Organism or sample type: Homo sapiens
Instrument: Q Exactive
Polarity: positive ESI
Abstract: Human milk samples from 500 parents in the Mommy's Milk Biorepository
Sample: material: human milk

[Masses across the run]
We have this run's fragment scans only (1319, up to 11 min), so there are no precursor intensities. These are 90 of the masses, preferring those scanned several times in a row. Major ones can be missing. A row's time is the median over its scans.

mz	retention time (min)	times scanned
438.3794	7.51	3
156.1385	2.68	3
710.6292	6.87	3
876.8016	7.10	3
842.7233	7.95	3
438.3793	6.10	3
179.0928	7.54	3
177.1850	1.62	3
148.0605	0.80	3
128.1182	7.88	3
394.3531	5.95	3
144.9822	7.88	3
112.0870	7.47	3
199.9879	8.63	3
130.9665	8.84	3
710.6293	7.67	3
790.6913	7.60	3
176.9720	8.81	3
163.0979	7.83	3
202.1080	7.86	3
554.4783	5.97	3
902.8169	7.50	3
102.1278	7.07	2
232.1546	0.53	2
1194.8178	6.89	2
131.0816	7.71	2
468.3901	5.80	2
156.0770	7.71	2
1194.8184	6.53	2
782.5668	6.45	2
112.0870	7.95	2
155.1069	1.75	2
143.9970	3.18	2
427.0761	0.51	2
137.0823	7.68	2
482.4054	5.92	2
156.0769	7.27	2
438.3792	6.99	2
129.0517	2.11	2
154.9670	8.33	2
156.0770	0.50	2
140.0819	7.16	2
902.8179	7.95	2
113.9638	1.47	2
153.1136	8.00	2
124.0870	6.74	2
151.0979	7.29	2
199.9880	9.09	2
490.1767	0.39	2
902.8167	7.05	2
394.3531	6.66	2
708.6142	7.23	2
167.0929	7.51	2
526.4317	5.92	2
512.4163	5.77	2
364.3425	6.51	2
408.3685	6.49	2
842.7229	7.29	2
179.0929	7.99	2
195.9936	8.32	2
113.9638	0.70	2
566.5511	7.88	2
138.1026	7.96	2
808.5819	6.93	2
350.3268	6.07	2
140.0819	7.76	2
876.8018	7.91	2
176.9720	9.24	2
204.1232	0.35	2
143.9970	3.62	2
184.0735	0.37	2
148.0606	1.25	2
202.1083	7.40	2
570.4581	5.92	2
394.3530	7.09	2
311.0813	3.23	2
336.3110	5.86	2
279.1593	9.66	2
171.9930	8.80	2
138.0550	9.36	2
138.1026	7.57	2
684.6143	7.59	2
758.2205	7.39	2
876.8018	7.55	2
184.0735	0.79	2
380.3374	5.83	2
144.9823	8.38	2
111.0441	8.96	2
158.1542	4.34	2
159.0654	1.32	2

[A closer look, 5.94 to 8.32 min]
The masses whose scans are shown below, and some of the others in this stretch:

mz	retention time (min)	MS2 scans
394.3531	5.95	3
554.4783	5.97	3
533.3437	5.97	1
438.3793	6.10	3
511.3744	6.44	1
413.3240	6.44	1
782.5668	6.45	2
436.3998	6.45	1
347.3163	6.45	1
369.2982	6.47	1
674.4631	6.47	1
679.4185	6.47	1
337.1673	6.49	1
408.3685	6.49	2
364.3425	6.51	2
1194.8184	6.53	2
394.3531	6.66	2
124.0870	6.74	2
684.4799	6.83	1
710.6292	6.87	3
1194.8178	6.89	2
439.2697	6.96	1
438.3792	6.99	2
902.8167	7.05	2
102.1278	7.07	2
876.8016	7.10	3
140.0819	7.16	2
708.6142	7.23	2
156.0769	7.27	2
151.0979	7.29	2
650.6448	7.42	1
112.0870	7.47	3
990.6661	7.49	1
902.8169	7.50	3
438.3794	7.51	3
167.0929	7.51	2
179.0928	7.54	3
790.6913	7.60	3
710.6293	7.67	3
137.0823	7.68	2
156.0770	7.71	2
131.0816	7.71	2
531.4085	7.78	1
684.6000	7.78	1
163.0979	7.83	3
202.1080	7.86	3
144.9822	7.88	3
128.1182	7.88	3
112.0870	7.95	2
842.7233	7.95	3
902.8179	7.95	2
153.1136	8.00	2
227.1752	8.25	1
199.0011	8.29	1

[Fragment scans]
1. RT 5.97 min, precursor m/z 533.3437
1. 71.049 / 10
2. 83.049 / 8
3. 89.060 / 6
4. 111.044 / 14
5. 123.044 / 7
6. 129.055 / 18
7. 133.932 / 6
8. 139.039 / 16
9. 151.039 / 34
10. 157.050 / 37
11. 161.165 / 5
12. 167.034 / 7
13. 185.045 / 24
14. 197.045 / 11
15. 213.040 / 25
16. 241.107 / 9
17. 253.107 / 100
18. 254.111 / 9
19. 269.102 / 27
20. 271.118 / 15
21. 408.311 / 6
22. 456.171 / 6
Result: Low-mass fragments fit 161.165 C8H21N2O+, 157.050 C7H9O4+, 139.039 C7H7O3+, 129.055 C6H9O3+, 123.044 C7H7O2+, 111.044 C6H7O2+, 89.060 C4H9O2+, 83.049 C5H7O+, 71.049 C4H7O+.

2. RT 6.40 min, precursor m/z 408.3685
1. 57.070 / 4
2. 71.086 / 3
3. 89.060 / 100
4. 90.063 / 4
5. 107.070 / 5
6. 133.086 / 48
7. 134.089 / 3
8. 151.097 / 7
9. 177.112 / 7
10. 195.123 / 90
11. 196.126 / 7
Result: [M+NH4]+ of C22H46O5; a weak lead is 2-[2-[2-(2-tetradecoxyethoxy)ethoxy]ethoxy]ethanol, CCCCCCCCCCCCCCOCCOCCOCCOCCO or something close to it. Estimated probability 0.64. Class: Organooxygen compounds.
Peaks: 107.070: C4H11O3+; 151.097: C6H15O4+; 195.123: C8H19O5+

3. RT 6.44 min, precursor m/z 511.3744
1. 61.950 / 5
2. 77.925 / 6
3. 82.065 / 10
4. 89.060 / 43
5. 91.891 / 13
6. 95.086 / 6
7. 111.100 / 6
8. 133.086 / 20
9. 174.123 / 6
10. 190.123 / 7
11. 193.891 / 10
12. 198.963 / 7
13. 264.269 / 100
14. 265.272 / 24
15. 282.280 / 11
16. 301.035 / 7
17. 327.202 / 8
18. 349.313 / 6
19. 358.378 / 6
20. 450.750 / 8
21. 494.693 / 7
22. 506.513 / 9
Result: Low-mass fragments fit 133.086 C6H13O3+, 95.086 C7H11+, 89.060 C4H9O2+, 82.065 C5H8N+. Formula candidates: C28H51N2O6+ 0.32.

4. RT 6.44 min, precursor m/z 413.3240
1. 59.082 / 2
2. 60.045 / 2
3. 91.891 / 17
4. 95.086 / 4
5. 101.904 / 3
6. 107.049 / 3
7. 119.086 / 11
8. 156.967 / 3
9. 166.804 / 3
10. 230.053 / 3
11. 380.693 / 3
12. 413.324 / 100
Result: Appears at about the same time as scan 2, and the two masses fit one molecule, C22H46O5, as [M+NH4]+ there and [M+Na]+ here. So this ion is probably C22H46NaO5+.

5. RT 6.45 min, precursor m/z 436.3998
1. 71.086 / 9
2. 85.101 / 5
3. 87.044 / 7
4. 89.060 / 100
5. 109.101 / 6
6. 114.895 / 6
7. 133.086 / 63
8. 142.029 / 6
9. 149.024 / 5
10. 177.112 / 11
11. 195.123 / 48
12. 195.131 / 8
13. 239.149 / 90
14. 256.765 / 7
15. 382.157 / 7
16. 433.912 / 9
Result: [M+NH4]+ of C24H50O5; a weak lead is 2-[2-[2-(2-hexadecoxyethoxy)ethoxy]ethoxy]ethanol, CCCCCCCCCCCCCCCCOCCOCCOCCOCCO or something close to it. Estimated probability 0.69. Class: Organooxygen compounds.
Peaks: 71.086: C5H11+; 85.101: C6H13+; 87.044: C4H7O2+; 109.101: C8H13+; 195.123: C8H19O5+

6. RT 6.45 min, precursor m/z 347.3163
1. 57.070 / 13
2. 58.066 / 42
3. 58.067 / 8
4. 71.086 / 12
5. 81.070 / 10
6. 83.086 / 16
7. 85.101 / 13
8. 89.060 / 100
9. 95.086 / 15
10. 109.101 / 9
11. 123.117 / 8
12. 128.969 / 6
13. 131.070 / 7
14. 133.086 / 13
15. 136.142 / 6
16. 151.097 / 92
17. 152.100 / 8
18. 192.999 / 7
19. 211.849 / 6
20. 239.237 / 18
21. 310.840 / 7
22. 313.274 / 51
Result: [M+H]+ of C20H42O4; a weak lead is 2-[2-(2-tetradecoxyethoxy)ethoxy]ethanol, CCCCCCCCCCCCCCOCCOCCOCCO or something close to it. Estimated probability 0.63. Class: Organooxygen compounds.
Peaks: 57.070: C4H9+; 71.086: C5H11+; 81.070: C6H9+; 83.086: C6H11+; 85.101: C6H13+; 95.086: C7H11+; 109.101: C8H13+; 123.117: C9H15+; 131.070: C6H11O3+; 151.097: C6H15O4+ (loss of C14H28); 313.274: C19H37O3+

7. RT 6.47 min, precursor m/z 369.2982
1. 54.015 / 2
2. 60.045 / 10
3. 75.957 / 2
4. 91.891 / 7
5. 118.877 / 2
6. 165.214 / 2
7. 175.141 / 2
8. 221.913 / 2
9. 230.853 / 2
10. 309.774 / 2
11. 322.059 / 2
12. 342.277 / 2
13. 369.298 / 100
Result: Elutes with scan 6, and together they fit one molecule, C20H42O4, as [M+H]+ there and [M+Na]+ here. So this ion is probably C20H42NaO4+.

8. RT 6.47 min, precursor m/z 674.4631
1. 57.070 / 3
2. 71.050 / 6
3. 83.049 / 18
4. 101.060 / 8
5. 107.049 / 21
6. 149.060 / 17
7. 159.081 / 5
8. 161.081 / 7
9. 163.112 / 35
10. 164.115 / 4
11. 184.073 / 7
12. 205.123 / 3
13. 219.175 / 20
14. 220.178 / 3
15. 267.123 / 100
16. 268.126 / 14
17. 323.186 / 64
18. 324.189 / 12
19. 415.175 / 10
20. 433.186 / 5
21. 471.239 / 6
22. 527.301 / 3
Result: [M+NH4]+ of C39H60O8, probably CC(C)(C)c1cc(CCC(=O)OCC(CO)(CO)COC(=O)CCc2cc(C(C)(C)C)c(O)c(C(C)(C)C)c2)cc(C(C)(C)C)c1O. Estimated probability 0.75. Class: Benzene and substituted derivatives.
Possible structures for C39H60O8 [M+NH4]+ (probability): 75% CC(C)(C)c1cc(CCC(=O)OCC(CO)(CO)COC(=O)CCc2cc(C(C)(C)C)c(O)c(C(C)(C)C)c2)cc(C(C)(C)C)c1O; 25% none of these
Peaks: 71.050: C4H7O+; 83.049: C5H7O+; 101.060: C5H9O2+; 107.049: C7H7O+ hydroxybenzyl; 149.060: C9H9O2+; 159.081: C11H11O+; 161.081: C7H13O4+; 163.112: C11H15O+; 219.175: C15H23O+ (*Cc1cc(C(C)(C)C)c(O)c(C(C)(C)C)c1); 267.123: C14H19O5+; 323.186: C18H27O5+; 433.186: C23H29O8+

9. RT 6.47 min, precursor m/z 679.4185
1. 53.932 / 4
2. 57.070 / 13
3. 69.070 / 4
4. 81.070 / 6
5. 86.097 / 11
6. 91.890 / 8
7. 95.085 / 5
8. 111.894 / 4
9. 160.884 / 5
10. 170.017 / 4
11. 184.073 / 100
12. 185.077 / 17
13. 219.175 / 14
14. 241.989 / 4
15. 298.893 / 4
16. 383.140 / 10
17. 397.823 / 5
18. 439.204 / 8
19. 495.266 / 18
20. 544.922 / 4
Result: Appears at about the same time as scan 8, and the two masses fit one molecule, C39H60O8, as [M+NH4]+ there and [M+Na]+ here. Without that clue: Low-mass fragments fit 86.097 C5H12N+, 81.070 C6H9+, 57.070 C4H9+.

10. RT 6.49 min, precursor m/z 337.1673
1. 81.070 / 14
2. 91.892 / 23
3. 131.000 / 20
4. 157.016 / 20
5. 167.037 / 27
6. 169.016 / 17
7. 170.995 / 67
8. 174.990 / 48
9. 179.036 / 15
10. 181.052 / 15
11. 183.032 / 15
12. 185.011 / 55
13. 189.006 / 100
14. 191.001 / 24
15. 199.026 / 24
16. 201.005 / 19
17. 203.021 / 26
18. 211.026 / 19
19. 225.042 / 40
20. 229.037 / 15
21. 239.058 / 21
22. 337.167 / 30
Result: Reads as metal adduct ion. Estimated probability 0.88.

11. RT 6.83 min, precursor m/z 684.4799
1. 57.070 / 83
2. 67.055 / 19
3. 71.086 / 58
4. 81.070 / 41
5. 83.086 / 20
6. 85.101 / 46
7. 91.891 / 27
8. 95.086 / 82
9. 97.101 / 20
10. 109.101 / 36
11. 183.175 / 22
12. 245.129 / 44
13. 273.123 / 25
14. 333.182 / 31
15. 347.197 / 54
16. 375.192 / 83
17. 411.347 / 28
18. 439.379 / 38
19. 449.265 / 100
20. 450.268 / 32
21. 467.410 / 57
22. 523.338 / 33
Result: Low-mass fragments fit 109.101 C8H13+, 97.101 C7H13+, 95.086 C7H11+, 85.101 C6H13+, 83.086 C6H11+, 81.070 C6H9+, 71.086 C5H11+, 67.055 C5H7+.

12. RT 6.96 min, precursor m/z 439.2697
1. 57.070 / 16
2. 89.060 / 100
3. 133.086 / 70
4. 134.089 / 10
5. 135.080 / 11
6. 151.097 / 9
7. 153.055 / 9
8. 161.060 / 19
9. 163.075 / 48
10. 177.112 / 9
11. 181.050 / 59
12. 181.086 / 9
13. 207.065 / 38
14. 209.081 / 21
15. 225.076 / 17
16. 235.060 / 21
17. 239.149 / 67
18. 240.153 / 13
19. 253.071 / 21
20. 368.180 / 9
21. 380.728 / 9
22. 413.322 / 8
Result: Ion formula probably C24H39O7+. The call may need more than this one scan. Estimated probability 0.62.
Peaks: 57.070: C4H9+; 135.080: C9H11O+; 151.097: C6H15O4+; 153.055: C8H9O3+; 161.060: C10H9O2+; 163.075: C10H11O2+; 181.050: C9H9O4+; 181.086: C10H13O3+; 207.065: C11H11O4+; 209.081: C11H13O4+; 225.076: C11H13O5+; 235.060: C12H11O5+; 239.149: C10H23O6+; 253.071: C12H13O6+ (loss of C12H26O)

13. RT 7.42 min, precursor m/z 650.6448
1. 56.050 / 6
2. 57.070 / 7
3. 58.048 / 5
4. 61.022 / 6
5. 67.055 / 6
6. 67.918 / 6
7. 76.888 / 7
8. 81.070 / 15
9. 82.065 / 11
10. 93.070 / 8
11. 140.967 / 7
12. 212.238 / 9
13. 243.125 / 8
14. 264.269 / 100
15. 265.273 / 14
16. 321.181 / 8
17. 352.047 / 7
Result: Likely the lipid Cer 42:1;O2 (C42H83NO3, [M+H]+). Estimated probability 0.76.
Peaks: 56.050: C3H6N+; 57.070: C4H9+; 67.055: C5H7+; 81.070: C6H9+; 82.065: C5H8N+; 93.070: C7H9+; 212.238: C14H30N+; 264.269: C18H34N+

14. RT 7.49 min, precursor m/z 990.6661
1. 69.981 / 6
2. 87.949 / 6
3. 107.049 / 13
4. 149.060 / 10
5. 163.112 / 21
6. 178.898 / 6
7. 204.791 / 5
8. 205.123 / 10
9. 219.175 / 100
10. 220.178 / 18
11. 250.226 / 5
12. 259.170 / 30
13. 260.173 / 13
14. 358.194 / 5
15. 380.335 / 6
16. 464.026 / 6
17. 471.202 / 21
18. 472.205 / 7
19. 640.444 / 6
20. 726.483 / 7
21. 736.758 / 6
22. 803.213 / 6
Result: Ion formula probably C59H92NO11+. Estimated probability 0.61.
Possible structures for C59H88O11 [M+NH4]+ (probability): 41% CCC(=O)OCC(COC(=O)CCc1cc(C(C)(C)C)c(O)c(C(C)(C)C)c1)(COC(=O)CCc1cc(C(C)(C)C)c(O)c(C(C)(C)C)c1)COC(=O)CCc1cc(C(C)(C)C)c(O)c(C(C)(C)C)c1; 59% none of these
Peaks: 107.049: C7H7O+; 149.060: C9H9O2+; 163.112: C11H15O+; 205.123: C13H17O2+; 219.175: C15H23O+; 259.170: C17H23O2+; 471.202: C26H31O8+; 640.444: C35H62NO9+

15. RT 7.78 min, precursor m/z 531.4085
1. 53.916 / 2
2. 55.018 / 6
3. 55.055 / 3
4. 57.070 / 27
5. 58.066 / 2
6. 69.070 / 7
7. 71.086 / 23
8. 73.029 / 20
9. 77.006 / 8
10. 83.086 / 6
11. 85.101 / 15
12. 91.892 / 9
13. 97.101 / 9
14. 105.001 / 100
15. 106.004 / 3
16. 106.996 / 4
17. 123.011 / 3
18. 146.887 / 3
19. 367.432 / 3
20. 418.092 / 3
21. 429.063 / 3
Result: [M+H]+ of C30H58O5S; probably CCCCCCCCCCCCOC(=O)CCSCCC(=O)OCCCCCCC(O)CCCCC or a near isomer. Estimated probability 0.85. Class: Carboxylic acids and derivatives.
Peaks: 55.018: C3H3O+; 57.070: C4H9+; 69.070: C5H9+; 71.086: C5H11+; 73.029: C3H5O2+; 77.006: C2H5OS+; 83.086: C6H11+; 85.101: C6H13+; 97.101: C7H13+; 105.001: C3H5O2S+

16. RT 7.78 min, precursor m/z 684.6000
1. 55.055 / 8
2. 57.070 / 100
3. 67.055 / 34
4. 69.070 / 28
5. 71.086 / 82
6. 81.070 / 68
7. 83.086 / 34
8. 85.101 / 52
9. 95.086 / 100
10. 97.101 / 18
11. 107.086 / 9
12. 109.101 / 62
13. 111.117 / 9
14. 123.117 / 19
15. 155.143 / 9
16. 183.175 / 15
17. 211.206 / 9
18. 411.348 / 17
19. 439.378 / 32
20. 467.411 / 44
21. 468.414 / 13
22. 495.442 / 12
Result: Low-mass fragments fit 155.143 C10H19O+, 123.117 C9H15+, 111.117 C8H15+, 109.101 C8H13+, 107.086 C8H11+, 97.101 C7H13+, 95.086 C7H11+, 85.101 C6H13+, 83.086 C6H11+, 81.070 C6H9+, 71.086 C5H11+, 69.070 C5H9+, 67.055 C5H7+, 57.070 C4H9+, 55.055 C4H7+.

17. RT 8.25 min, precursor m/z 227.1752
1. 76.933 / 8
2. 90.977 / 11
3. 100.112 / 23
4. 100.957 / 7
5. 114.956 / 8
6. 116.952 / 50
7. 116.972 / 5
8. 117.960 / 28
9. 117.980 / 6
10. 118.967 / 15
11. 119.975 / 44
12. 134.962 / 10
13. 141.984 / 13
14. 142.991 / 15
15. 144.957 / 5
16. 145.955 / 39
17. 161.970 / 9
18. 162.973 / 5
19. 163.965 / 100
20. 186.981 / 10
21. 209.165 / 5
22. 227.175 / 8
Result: The ion is C12H23N2O2+. This scan alone may not settle the call. Some main peaks are unassigned, so the spectrum may be mixed.

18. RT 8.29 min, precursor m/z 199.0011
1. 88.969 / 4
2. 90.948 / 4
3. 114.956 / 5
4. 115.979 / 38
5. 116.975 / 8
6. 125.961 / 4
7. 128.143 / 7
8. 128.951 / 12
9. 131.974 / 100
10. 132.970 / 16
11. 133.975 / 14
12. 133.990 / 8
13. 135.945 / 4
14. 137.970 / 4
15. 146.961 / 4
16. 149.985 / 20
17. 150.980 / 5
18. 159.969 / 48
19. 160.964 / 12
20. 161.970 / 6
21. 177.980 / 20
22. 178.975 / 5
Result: Reads as inorganic or metal-containing ion. Estimated probability 0.80.

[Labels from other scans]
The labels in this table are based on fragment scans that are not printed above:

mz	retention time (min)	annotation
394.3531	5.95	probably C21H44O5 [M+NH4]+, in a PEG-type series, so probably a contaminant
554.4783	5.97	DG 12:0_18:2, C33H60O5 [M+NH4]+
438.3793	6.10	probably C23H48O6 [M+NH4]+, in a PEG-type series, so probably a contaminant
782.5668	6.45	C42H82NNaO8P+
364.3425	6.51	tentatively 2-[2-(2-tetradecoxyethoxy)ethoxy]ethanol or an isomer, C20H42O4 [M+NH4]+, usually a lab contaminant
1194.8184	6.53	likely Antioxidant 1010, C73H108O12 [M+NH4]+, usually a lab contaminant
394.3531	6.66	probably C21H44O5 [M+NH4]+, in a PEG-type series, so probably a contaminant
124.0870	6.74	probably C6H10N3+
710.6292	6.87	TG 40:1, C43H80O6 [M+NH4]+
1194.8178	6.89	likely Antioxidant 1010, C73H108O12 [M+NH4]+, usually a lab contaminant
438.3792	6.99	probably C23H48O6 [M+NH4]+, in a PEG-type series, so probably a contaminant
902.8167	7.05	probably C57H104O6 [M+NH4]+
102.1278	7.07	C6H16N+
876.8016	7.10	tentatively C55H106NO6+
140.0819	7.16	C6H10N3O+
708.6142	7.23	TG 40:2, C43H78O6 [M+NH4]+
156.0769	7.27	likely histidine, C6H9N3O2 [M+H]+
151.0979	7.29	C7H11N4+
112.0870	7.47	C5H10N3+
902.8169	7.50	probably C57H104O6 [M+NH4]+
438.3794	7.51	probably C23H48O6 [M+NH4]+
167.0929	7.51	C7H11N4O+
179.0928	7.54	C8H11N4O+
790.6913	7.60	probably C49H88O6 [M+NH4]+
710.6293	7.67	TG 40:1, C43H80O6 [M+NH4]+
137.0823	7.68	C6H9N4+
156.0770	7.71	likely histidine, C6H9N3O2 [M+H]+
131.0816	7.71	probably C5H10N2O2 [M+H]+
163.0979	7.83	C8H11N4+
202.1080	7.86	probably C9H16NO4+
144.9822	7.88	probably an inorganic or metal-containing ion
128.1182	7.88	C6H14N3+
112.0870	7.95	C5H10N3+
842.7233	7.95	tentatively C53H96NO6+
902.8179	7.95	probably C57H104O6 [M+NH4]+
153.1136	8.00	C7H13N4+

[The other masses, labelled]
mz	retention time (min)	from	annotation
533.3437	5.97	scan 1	unlabelled
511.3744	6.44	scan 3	unlabelled
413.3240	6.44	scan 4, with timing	probably [M+Na]+ of the molecule that gives 408.3685 (C22H46O5), usually a lab contaminant
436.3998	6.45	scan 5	tentatively 2-[2-[2-(2-hexadecoxyethoxy)ethoxy]ethoxy]ethanol or an isomer, C24H50O5 [M+NH4]+, usually a lab contaminant
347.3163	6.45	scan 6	tentatively 2-[2-(2-tetradecoxyethoxy)ethoxy]ethanol or an isomer, C20H42O4 [M+H]+, usually a lab contaminant
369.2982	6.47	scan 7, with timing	probably [M+Na]+ of the molecule that gives 347.3163 (tentatively 2-[2-(2-tetradecoxyethoxy)ethoxy]ethanol or an isomer), usually a lab contaminant
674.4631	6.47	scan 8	likely CC(C)(C)c1cc(CCC(=O)OCC(CO)(CO)COC(=O)CCc2cc(C(C)(C)C)c(O)c(C(C)(C)C)c2)cc(C(C)(C)C)c1O, C39H60O8 [M+NH4]+, usually a lab contaminant
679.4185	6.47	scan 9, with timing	probably [M+Na]+ of the molecule that gives 674.4631 (C39H60O8), usually a lab contaminant
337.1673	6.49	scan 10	probably a metal adduct ion
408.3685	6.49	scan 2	tentatively 2-[2-[2-(2-tetradecoxyethoxy)ethoxy]ethoxy]ethanol or an isomer, C22H46O5 [M+NH4]+, usually a lab contaminant
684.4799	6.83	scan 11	unlabelled
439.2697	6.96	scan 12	tentatively C24H39O7+
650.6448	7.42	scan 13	likely Cer 42:1;O2, C42H83NO3 [M+H]+
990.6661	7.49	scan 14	tentatively C59H92NO11+
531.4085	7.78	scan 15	likely CCCCCCCCCCCCOC(=O)CCSCCC(=O)OCCCCCCC(O)CCCCC or an isomer, C30H58O5S [M+H]+, usually a lab contaminant
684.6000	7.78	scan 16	unlabelled
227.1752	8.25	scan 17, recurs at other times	probably C12H23N2O2+ (the spectrum may be mixed) (perhaps background, or a peak's tail)
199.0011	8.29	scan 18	probably an inorganic or metal-containing ion

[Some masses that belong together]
- At 6.45 min, 2 masses probably come from one molecule, tentatively 2-[2-(2-tetradecoxyethoxy)ethoxy]ethanol or an isomer (C20H42O4), usually a lab contaminant: 347.3163 [M+H]+ and 369.2982 [M+Na]+.
- At 6.47 min, 2 masses probably come from one molecule, likely CC(C)(C)c1cc(CCC(=O)OCC(CO)(CO)COC(=O)CCc2cc(C(C)(C)C)c(O)c(C(C)(C)C)c2)cc(C(C)(C)C)c1O (C39H60O8), usually a lab contaminant: 674.4631 [M+NH4]+ and 679.4185 [M+Na]+.
- At 6.49 min, 2 masses probably come from one molecule, tentatively 2-[2-[2-(2-tetradecoxyethoxy)ethoxy]ethoxy]ethanol or an isomer (C22H46O5), usually a lab contaminant: 408.3685 [M+NH4]+ and 413.3240 [M+Na]+.